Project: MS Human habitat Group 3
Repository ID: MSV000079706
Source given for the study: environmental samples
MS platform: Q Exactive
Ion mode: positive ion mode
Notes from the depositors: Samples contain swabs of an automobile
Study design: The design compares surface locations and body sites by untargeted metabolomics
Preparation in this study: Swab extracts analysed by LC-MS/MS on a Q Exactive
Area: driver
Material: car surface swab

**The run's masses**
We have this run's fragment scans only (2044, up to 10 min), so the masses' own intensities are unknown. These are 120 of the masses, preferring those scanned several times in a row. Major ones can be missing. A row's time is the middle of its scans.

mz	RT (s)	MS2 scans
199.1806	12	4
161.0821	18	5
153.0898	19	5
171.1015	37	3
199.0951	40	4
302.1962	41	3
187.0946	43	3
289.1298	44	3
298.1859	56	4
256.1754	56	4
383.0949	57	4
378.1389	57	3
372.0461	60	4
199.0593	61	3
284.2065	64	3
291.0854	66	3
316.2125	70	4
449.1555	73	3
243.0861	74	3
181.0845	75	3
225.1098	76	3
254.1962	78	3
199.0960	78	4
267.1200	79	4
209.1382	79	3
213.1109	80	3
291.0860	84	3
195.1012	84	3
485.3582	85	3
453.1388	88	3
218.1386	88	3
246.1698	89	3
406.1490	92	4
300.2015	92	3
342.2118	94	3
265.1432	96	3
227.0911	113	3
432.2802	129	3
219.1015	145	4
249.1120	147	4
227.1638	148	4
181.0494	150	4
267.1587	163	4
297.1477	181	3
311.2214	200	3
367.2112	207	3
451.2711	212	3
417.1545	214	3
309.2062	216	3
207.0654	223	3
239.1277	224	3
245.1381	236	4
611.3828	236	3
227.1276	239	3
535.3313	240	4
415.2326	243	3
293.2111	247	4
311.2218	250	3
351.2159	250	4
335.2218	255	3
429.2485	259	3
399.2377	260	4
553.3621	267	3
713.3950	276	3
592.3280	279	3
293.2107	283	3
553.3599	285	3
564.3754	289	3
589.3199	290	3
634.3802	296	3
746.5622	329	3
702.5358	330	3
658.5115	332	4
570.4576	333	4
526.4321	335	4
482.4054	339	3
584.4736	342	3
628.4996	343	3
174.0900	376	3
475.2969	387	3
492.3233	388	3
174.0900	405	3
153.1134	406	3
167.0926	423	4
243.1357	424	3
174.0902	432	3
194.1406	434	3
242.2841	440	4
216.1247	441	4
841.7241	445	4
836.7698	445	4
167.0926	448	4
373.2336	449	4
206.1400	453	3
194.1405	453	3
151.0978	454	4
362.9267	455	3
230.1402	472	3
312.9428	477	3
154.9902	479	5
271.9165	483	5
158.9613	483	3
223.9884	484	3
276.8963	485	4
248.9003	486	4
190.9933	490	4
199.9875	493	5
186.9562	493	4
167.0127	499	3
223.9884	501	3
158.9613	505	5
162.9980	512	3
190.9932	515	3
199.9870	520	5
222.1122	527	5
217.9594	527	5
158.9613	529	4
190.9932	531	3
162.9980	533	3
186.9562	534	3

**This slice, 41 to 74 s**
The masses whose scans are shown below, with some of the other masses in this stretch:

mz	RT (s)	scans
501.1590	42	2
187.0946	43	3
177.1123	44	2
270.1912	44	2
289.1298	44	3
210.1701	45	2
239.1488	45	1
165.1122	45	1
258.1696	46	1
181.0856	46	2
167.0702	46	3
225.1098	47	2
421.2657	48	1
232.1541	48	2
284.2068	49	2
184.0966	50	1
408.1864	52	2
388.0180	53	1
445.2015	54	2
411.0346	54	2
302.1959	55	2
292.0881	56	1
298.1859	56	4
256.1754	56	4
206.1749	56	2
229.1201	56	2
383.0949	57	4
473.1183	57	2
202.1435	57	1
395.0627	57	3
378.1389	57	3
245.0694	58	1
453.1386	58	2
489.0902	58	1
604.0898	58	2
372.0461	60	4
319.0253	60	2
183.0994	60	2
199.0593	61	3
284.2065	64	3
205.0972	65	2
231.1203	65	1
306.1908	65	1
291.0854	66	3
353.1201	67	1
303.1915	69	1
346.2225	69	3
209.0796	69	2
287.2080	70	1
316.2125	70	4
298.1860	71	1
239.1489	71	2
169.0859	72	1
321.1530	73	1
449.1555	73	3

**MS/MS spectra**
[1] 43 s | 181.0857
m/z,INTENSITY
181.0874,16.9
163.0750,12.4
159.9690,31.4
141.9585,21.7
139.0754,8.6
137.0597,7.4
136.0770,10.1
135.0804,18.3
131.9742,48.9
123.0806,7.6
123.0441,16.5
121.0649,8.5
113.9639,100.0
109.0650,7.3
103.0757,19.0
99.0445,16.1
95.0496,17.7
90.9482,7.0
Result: Tentative composition C10H13O3+. Much of the strong signal is not assigned to this ion.

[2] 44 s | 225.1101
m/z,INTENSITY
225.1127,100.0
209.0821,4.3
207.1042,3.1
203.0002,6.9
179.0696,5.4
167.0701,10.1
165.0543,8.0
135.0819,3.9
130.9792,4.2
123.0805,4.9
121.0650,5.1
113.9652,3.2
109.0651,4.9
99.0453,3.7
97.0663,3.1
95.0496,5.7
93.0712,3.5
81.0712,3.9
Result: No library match. Formula: undetermined. Neutral losses: C2H6O to 179.0696.

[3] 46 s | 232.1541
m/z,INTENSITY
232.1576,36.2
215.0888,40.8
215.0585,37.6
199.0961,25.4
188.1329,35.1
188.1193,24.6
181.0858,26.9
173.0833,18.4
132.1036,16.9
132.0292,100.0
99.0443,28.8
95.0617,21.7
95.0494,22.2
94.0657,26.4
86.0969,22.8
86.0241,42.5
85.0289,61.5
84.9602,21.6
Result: The ion is C11H22NO4+.

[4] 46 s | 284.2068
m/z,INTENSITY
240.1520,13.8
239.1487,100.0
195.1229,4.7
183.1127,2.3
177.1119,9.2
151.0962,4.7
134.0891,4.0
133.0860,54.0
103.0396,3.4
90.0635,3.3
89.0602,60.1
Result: [M+NH4]+ of C12H26O6; best candidate, uncertain: 3,6,9,12,15-Pentaoxaheptadecan-1-ol, CCOCCOCCOCCOCCOCCO. Estimated probability 0.55. Class: Organooxygen compounds.
Fragment ions:
239.1487 C10H23O6+ loss of C2H7N
195.1229 C8H19O5+ loss of C4H11NO
151.0962 C6H15O4+ loss of C6H15NO2
89.0602 C4H9O2+
Ranked candidates for C12H26O6 [M+NH4]+:
3,6,9,12,15-Pentaoxaheptadecan-1-ol, CCOCCOCCOCCOCCOCCO 55%
not listed 45%

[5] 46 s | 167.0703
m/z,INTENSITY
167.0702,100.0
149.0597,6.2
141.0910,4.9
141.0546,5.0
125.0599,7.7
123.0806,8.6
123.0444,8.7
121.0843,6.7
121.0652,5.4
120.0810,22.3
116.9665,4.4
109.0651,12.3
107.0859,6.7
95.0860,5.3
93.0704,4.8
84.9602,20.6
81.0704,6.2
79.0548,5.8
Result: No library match. Formula: undetermined. Neutral losses: H2O to 149.0597, C2H2O to 125.0599, CO2 to 123.0806, C3H2O3 to 81.0704. Fragments with one fitting formula: 125.0599 C7H9O2+, 123.0806 C8H11O+, 123.0444 C7H7O2+, 121.0652 C8H9O+, 109.0651 C7H9O+, 107.0859 C8H11+, 95.0860 C7H11+, 93.0704 C7H9+, 81.0704 C6H9+, 79.0548 C6H7+.

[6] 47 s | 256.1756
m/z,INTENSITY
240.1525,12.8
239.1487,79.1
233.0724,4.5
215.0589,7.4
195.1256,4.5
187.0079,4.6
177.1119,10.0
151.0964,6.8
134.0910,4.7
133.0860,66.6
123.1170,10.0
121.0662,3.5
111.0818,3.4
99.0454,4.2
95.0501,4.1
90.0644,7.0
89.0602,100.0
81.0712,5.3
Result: [M+NH4]+ of C10H22O6, probably pentaethylene glycol, OCCOCCOCCOCCOCCO. Estimated probability 0.88. Class: Organooxygen compounds.
Fragment ions:
239.1487 C10H23O6+ loss of NH3
177.1119 C8H17O4+ (*CCOCCOCCOCCO)
151.0964 C6H15O4+ (*OCCOCCOCCO)
123.1170 C9H15+
95.0501 C6H7O+
89.0602 C4H9O2+ (*CCOCCO)
Ranked candidates for C10H22O6 [M+NH4]+:
pentaethylene glycol, OCCOCCOCCOCCOCCO 88%
not listed 12%

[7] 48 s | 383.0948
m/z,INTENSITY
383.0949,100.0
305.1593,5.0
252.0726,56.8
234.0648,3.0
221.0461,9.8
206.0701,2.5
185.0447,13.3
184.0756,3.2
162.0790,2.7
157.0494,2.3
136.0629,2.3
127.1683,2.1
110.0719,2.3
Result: Tentative composition C15H20NaO10+.

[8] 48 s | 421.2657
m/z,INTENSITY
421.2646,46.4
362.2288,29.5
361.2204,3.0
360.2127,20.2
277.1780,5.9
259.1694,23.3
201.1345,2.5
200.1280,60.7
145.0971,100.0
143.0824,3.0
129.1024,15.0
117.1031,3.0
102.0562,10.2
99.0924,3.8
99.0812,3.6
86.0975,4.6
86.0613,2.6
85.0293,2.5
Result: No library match. Candidate ion formulas, none certain: C18H37N4O7+, score 0.24. Fragments with one fitting formula: 145.0971 C6H13N2O2+, 129.1024 C6H13N2O+.

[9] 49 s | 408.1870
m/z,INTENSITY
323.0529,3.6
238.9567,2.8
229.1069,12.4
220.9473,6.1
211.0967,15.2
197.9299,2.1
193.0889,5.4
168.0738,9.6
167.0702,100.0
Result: Tentatively COc1cc(CC(O)CO)cc(OC)c1OC1OC(CO)C(O)C(O)C1O or a related isomer (C17H26O10, [M+NH4]+). Estimated probability 0.52.
Fragment ions:
229.1069 C11H17O5+ loss of C6H13NO5
211.0967 C11H15O4+ loss of C6H15NO6
167.0702 C9H11O3+

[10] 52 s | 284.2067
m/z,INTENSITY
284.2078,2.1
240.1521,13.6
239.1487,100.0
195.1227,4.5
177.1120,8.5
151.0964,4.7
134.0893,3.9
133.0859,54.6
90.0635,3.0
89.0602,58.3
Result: [M+NH4]+ of C12H26O6; best candidate, uncertain: 3,6,9,12,15-Pentaoxaheptadecan-1-ol, CCOCCOCCOCCOCCOCCO. Estimated probability 0.55.
Fragment ions:
284.2078 C12H30NO6+ (precursor)
239.1487 C10H23O6+ loss of C2H7N
195.1227 C8H19O5+ loss of C4H11NO
151.0964 C6H15O4+ loss of C6H15NO2
89.0602 C4H9O2+
Ranked candidates for C12H26O6 [M+NH4]+:
3,6,9,12,15-Pentaoxaheptadecan-1-ol, CCOCCOCCOCCOCCOCCO 55%
not listed 45%

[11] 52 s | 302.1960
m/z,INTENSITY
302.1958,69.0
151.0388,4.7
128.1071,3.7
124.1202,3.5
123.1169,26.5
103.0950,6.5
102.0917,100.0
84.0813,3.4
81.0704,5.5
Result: [M+H]+ of C15H27NO5; best candidate, uncertain: CC1(C)CC(OC(=O)CCC(=O)O)CC(C)(C)N1CCO. Estimated probability 0.66.
Fragment ions:
302.1958 C15H28NO5+ (precursor)
151.0388 C8H7O3+
123.1169 C9H15+ loss of C6H13NO5
102.0917 C5H12NO+
81.0704 C6H9+
Ranked candidates for C15H27NO5 [M+H]+:
CC1(C)CC(OC(=O)CCC(=O)O)CC(C)(C)N1CCO 66%
CC1(C)CC(O)CC(C)(C)N1CCOC(=O)CCC(=O)O 5%
CCON1C(C)(C)CC(OC(=O)CCC(=O)O)CC1(C)C 4%
CC(O)N1C(C)(C)CC(OC(=O)CCC(=O)O)CC1(C)C 3%
not listed 22%

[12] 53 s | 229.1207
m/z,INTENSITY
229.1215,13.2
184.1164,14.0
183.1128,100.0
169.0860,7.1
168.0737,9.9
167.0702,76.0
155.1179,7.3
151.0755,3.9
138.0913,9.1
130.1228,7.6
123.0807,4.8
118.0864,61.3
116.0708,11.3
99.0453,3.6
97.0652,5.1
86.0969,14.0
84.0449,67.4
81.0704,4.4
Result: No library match. Formula: undetermined. Fragments with one fitting formula: 97.0652 C6H9O+, 86.0969 C5H12N+, 84.0449 C4H6NO+.

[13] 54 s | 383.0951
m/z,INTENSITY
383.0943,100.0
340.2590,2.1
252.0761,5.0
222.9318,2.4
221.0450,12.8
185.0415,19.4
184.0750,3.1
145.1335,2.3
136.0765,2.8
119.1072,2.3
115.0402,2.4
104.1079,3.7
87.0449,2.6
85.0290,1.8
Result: Ion C15H20NaO10+, likely [M+Na]+ of C15H20O10; structure open. Estimated probability 0.93.
Fragment ions:
383.0943 C15H20NaO10+ (precursor)
221.0450 C11H9O5+
185.0415 C6H10NaO5+ loss of C9H10O5
119.1072 C6H15O2+
87.0449 C4H7O2+
85.0290 C4H5O2+
Ranked candidates for C15H20O10 [M+Na]+:
Benzoic acid + 1O, 2MeO, O-Hex, COc1cc(C(=O)OC2OC(CO)C(O)C(O)C2O)cc(OC)c1O 11%
Glucosyringic acid, COc1cc(C(=O)O)cc(OC)c1OC1OC(CO)C(O)C(O)C1O 10%
COc1cc(C(=O)OC2OC(CO)C(O)C(O)C2O)cc(O)c1OC 5%
not listed 74%

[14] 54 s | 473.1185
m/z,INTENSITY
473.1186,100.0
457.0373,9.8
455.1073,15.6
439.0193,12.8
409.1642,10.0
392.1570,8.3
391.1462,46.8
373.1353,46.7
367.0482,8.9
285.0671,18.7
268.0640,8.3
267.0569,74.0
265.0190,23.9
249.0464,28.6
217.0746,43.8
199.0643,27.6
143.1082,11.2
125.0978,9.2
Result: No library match. Candidate ion formulas, none certain: C20H23F2N2O7S+, score 0.19. Neutral losses: H2O to 455.1073.

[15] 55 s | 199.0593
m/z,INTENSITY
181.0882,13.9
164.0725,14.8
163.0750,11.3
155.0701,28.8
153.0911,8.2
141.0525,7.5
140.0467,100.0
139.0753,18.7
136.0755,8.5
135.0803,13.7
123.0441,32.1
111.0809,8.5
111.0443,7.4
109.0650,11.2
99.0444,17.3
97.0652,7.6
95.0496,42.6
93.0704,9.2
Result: Tentatively Syringic acid, COc1cc(C(=O)O)cc(OC)c1O or a related isomer (C9H10O5, [M+H]+). Estimated probability 0.53.
Fragment ions:
155.0701 C8H11O3+ loss of CO2
140.0467 C7H8O3+•
123.0441 C7H7O2+ loss of C2H4O3
111.0809 C7H11O+ loss of C2O4
111.0443 C6H7O2+ loss of C3H4O3
109.0650 C7H9O+ loss of C2H2O4
99.0444 C5H7O2+ loss of C4H4O3
97.0652 C6H9O+ loss of C3H2O4
95.0496 C6H7O+ loss of C3H4O4
93.0704 C7H9+ loss of C2H2O5
Ranked candidates for C9H10O5 [M+H]+:
Syringic acid, COc1cc(C(=O)O)cc(OC)c1O 33%
3-Hydroxy-4,5-dimethoxybenzoic acid, COc1cc(C(=O)O)cc(O)c1OC 16%
not listed 51%

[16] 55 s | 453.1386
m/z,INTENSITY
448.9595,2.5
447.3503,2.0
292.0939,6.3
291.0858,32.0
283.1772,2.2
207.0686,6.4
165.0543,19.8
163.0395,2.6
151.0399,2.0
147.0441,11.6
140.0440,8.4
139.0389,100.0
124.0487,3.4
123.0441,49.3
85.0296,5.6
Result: Tentatively Catechin 7-O-glucopyranoside, OCC1OC(Oc2cc(O)c3c(c2)OC(c2ccc(O)c(O)c2)C(O)C3)C(O)C(O)C1O or a related isomer (C21H24O11, [M+H]+). Estimated probability 0.50.
Fragment ions:
291.0858 C15H15O6+ loss of C6H10O5
165.0543 C9H9O3+
147.0441 C9H7O2+
139.0389 C7H7O3+
123.0441 C7H7O2+

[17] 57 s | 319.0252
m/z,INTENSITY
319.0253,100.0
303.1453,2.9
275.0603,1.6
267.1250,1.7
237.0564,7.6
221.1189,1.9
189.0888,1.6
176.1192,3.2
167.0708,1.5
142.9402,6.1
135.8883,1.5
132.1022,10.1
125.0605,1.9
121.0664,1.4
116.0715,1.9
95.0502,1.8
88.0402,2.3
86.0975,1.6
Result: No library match. Formula: undetermined. Fragments with one fitting formula: 125.0605 C7H9O2+, 116.0715 C5H10NO2+, 88.0402 C3H6NO2+.

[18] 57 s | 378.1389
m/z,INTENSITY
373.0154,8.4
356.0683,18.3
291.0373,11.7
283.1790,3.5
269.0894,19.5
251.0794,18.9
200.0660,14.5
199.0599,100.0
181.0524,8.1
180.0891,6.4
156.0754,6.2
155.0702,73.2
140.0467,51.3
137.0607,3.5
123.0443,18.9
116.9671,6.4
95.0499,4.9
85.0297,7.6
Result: Appears at about the same time as scan 13, and together they fit one molecule, C15H20O10, as [M+Na]+ there and [M+NH4]+ here. Likely Benzoic acid + 1O, 2MeO, O-Hex, COc1cc(C(=O)OC2OC(CO)C(O)C(O)C2O)cc(OC)c1O or a close isomer (C15H20O10, [M+NH4]+). Estimated probability 0.82.
Fragment ions:
269.0894 C12H15NO6+•
251.0794 C12H13NO5+•
199.0599 C9H11O5+ loss of C6H13NO5
155.0702 C8H11O3+
140.0467 C7H8O3+•
123.0443 C7H7O2+
95.0499 C6H7O+

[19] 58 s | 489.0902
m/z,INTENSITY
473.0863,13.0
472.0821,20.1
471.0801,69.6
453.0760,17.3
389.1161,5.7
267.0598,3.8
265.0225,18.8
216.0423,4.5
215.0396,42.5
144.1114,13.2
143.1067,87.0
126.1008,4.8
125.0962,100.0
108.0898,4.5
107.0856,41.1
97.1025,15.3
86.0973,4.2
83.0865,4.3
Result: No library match. Candidate ion formulas, none certain: C18H22N2O12P+, score 0.08. Neutral losses: H2O to 471.0801. Fragments with one fitting formula: 107.0856 C8H11+.

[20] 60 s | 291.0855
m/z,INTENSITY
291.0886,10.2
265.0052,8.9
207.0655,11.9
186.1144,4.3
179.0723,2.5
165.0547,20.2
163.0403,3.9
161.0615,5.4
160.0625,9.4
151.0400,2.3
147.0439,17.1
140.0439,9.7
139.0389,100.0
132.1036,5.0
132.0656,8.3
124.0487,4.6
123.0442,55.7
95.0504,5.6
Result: Tentative composition C15H15O6+. This scan alone may not settle the call. Estimated probability 0.80.
Fragment ions:
291.0886 C15H15O6+ (precursor)
207.0655 C11H11O4+ loss of C4H4O2
165.0547 C9H9O3+ loss of C6H6O3
147.0439 C9H7O2+ loss of C6H8O4
139.0389 C7H7O3+ loss of C8H8O3
123.0442 C7H7O2+ loss of C8H8O4

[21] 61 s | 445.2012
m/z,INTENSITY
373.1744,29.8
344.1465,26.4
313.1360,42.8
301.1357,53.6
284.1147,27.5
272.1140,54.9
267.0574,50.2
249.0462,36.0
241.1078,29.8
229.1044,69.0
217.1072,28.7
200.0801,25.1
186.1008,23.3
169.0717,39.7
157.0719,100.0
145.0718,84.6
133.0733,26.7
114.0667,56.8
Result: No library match. Formula: undetermined.

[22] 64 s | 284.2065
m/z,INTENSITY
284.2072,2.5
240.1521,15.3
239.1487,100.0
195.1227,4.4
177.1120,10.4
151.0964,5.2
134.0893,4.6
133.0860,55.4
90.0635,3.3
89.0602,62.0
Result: [M+NH4]+ of C12H26O6; best candidate, uncertain: 3,6,9,12,15-Pentaoxaheptadecan-1-ol, CCOCCOCCOCCOCCOCCO. Estimated probability 0.55.
Fragment ions:
284.2072 C12H30NO6+ (precursor)
239.1487 C10H23O6+ loss of C2H7N
195.1227 C8H19O5+ loss of C4H11NO
151.0964 C6H15O4+ loss of C6H15NO2
89.0602 C4H9O2+
Ranked candidates for C12H26O6 [M+NH4]+:
3,6,9,12,15-Pentaoxaheptadecan-1-ol, CCOCCOCCOCCOCCOCCO 55%
not listed 45%

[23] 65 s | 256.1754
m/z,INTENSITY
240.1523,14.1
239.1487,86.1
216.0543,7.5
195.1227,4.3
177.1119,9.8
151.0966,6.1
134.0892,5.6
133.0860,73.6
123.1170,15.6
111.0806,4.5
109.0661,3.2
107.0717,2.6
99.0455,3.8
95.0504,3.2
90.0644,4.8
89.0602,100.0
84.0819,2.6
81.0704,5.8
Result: [M+NH4]+ of C10H22O6, probably pentaethylene glycol, OCCOCCOCCOCCOCCO. Estimated probability 0.79. Class: Organooxygen compounds.
Fragment ions:
239.1487 C10H23O6+ loss of NH3
195.1227 C8H19O5+ (*OCCOCCOCCOCCO)
177.1119 C8H17O4+ (*CCOCCOCCOCCO)
151.0966 C6H15O4+ (*OCCOCCOCCO)
123.1170 C9H15+
111.0806 C7H11O+
89.0602 C4H9O2+ (*CCOCCO)
81.0704 C6H9+
Ranked candidates for C10H22O6 [M+NH4]+:
pentaethylene glycol, OCCOCCOCCOCCOCCO 79%
not listed 21%

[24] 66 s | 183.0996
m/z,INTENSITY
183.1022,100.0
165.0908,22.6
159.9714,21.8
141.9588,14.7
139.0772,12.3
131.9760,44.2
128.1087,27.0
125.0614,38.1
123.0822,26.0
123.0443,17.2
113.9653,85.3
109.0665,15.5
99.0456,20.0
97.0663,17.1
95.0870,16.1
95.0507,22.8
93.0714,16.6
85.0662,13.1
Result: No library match. Formula: undetermined. Fragments with one fitting formula: 123.0443 C7H7O2+.

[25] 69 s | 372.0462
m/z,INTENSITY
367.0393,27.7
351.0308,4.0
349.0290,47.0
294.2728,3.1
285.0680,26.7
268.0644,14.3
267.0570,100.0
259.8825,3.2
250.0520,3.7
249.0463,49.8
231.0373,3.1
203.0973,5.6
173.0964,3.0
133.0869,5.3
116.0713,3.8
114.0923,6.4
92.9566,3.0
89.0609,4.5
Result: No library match. Formula: undetermined. Fragments with one fitting formula: 114.0923 C6H12NO+.

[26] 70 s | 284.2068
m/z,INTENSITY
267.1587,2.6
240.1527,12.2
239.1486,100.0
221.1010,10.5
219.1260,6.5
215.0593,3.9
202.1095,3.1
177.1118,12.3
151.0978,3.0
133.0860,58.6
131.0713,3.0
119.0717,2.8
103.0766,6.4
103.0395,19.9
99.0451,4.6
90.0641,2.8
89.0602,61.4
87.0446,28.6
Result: [M+NH4]+ of C12H26O6; best candidate, uncertain: 3,6,9,12,15-Pentaoxaheptadecan-1-ol, CCOCCOCCOCCOCCOCCO. Estimated probability 0.52. Class: Organooxygen compounds.
Fragment ions:
239.1486 C10H23O6+ loss of C2H7N
103.0395 C4H7O3+
89.0602 C4H9O2+
87.0446 C4H7O2+
Ranked candidates for C12H26O6 [M+NH4]+:
3,6,9,12,15-Pentaoxaheptadecan-1-ol, CCOCCOCCOCCOCCOCCO 52%
not listed 48%

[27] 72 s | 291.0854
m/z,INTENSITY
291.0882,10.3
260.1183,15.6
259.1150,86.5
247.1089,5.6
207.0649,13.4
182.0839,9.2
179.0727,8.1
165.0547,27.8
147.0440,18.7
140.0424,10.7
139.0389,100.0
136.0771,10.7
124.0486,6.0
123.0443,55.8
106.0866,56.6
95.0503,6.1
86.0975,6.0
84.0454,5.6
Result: [M+H]+ of C15H14O6, probably epicatechin, Oc1cc(O)c2c(c1)OC(c1ccc(O)c(O)c1)C(O)C2. Estimated probability 0.79.
Fragment ions:
291.0882 C15H15O6+ (precursor)
207.0649 C11H11O4+ loss of C4H4O2
165.0547 C9H9O3+ loss of C6H6O3
147.0440 C9H7O2+ loss of C6H8O4
139.0389 C7H7O3+ loss of C8H8O3
123.0443 C7H7O2+ loss of C8H8O4
Ranked candidates for C15H14O6 [M+H]+:
epicatechin, Oc1cc(O)c2c(c1)OC(c1ccc(O)c(O)c1)C(O)C2 79%
Oc1cc(O)c(CC2OC2c2ccc(O)c(O)c2)c(O)c1 3%
not listed 18%

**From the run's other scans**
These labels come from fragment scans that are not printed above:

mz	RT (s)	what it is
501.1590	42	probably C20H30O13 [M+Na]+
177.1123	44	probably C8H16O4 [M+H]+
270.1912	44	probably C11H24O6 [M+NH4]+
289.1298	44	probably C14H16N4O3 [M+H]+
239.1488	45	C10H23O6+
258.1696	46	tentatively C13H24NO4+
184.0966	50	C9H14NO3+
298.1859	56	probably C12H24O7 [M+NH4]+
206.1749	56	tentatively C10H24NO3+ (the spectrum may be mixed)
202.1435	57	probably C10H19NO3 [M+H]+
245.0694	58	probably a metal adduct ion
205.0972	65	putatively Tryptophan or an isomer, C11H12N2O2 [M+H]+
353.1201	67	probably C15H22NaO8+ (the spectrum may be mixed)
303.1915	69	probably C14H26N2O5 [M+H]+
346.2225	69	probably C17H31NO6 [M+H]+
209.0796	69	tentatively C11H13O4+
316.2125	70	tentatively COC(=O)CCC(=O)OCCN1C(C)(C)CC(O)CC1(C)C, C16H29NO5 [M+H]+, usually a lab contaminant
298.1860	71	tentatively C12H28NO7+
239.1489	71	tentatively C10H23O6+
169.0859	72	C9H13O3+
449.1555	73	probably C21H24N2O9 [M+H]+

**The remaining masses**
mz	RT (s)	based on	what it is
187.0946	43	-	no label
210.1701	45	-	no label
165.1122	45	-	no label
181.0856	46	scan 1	tentatively C10H13O3+ (the spectrum may be mixed)
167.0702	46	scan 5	no label
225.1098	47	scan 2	no label
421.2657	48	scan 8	no label
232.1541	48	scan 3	probably C11H22NO4+
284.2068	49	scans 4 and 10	tentatively 3,6,9,12,15-Pentaoxaheptadecan-1-ol, C12H26O6 [M+NH4]+, usually a lab contaminant
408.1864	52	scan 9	tentatively COc1cc(CC(O)CO)cc(OC)c1OC1OC(CO)C(O)C(O)C1O or an isomer, C17H26O10 [M+NH4]+
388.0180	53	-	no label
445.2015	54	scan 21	no label
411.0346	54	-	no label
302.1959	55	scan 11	tentatively CC1(C)CC(OC(=O)CCC(=O)O)CC(C)(C)N1CCO, C15H27NO5 [M+H]+, usually a lab contaminant
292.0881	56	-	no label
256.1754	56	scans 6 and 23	likely pentaethylene glycol, C10H22O6 [M+NH4]+, usually a lab contaminant
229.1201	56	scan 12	no label
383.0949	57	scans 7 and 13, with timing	probably [M+Na]+ of the molecule that gives 378.1389 (likely Benzoic acid + 1O, 2MeO, O-Hex or an isomer)
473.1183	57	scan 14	no label
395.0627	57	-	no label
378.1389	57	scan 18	likely Benzoic acid + 1O, 2MeO, O-Hex or an isomer, C15H20O10 [M+NH4]+
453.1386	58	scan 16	tentatively Catechin 7-O-glucopyranoside or an isomer, C21H24O11 [M+H]+
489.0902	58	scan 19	no label
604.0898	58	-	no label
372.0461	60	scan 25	no label
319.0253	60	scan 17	no label
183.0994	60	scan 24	no label
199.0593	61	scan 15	tentatively Syringic acid or an isomer, C9H10O5 [M+H]+
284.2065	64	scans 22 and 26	tentatively 3,6,9,12,15-Pentaoxaheptadecan-1-ol, C12H26O6 [M+NH4]+, usually a lab contaminant
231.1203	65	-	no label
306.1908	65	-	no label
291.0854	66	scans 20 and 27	likely epicatechin, C15H14O6 [M+H]+
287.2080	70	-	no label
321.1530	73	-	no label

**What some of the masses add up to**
- At 57 s, 2 masses probably come from one molecule, likely Benzoic acid + 1O, 2MeO, O-Hex or an isomer (C15H20O10): 378.1389 [M+NH4]+ and 383.0949 [M+Na]+.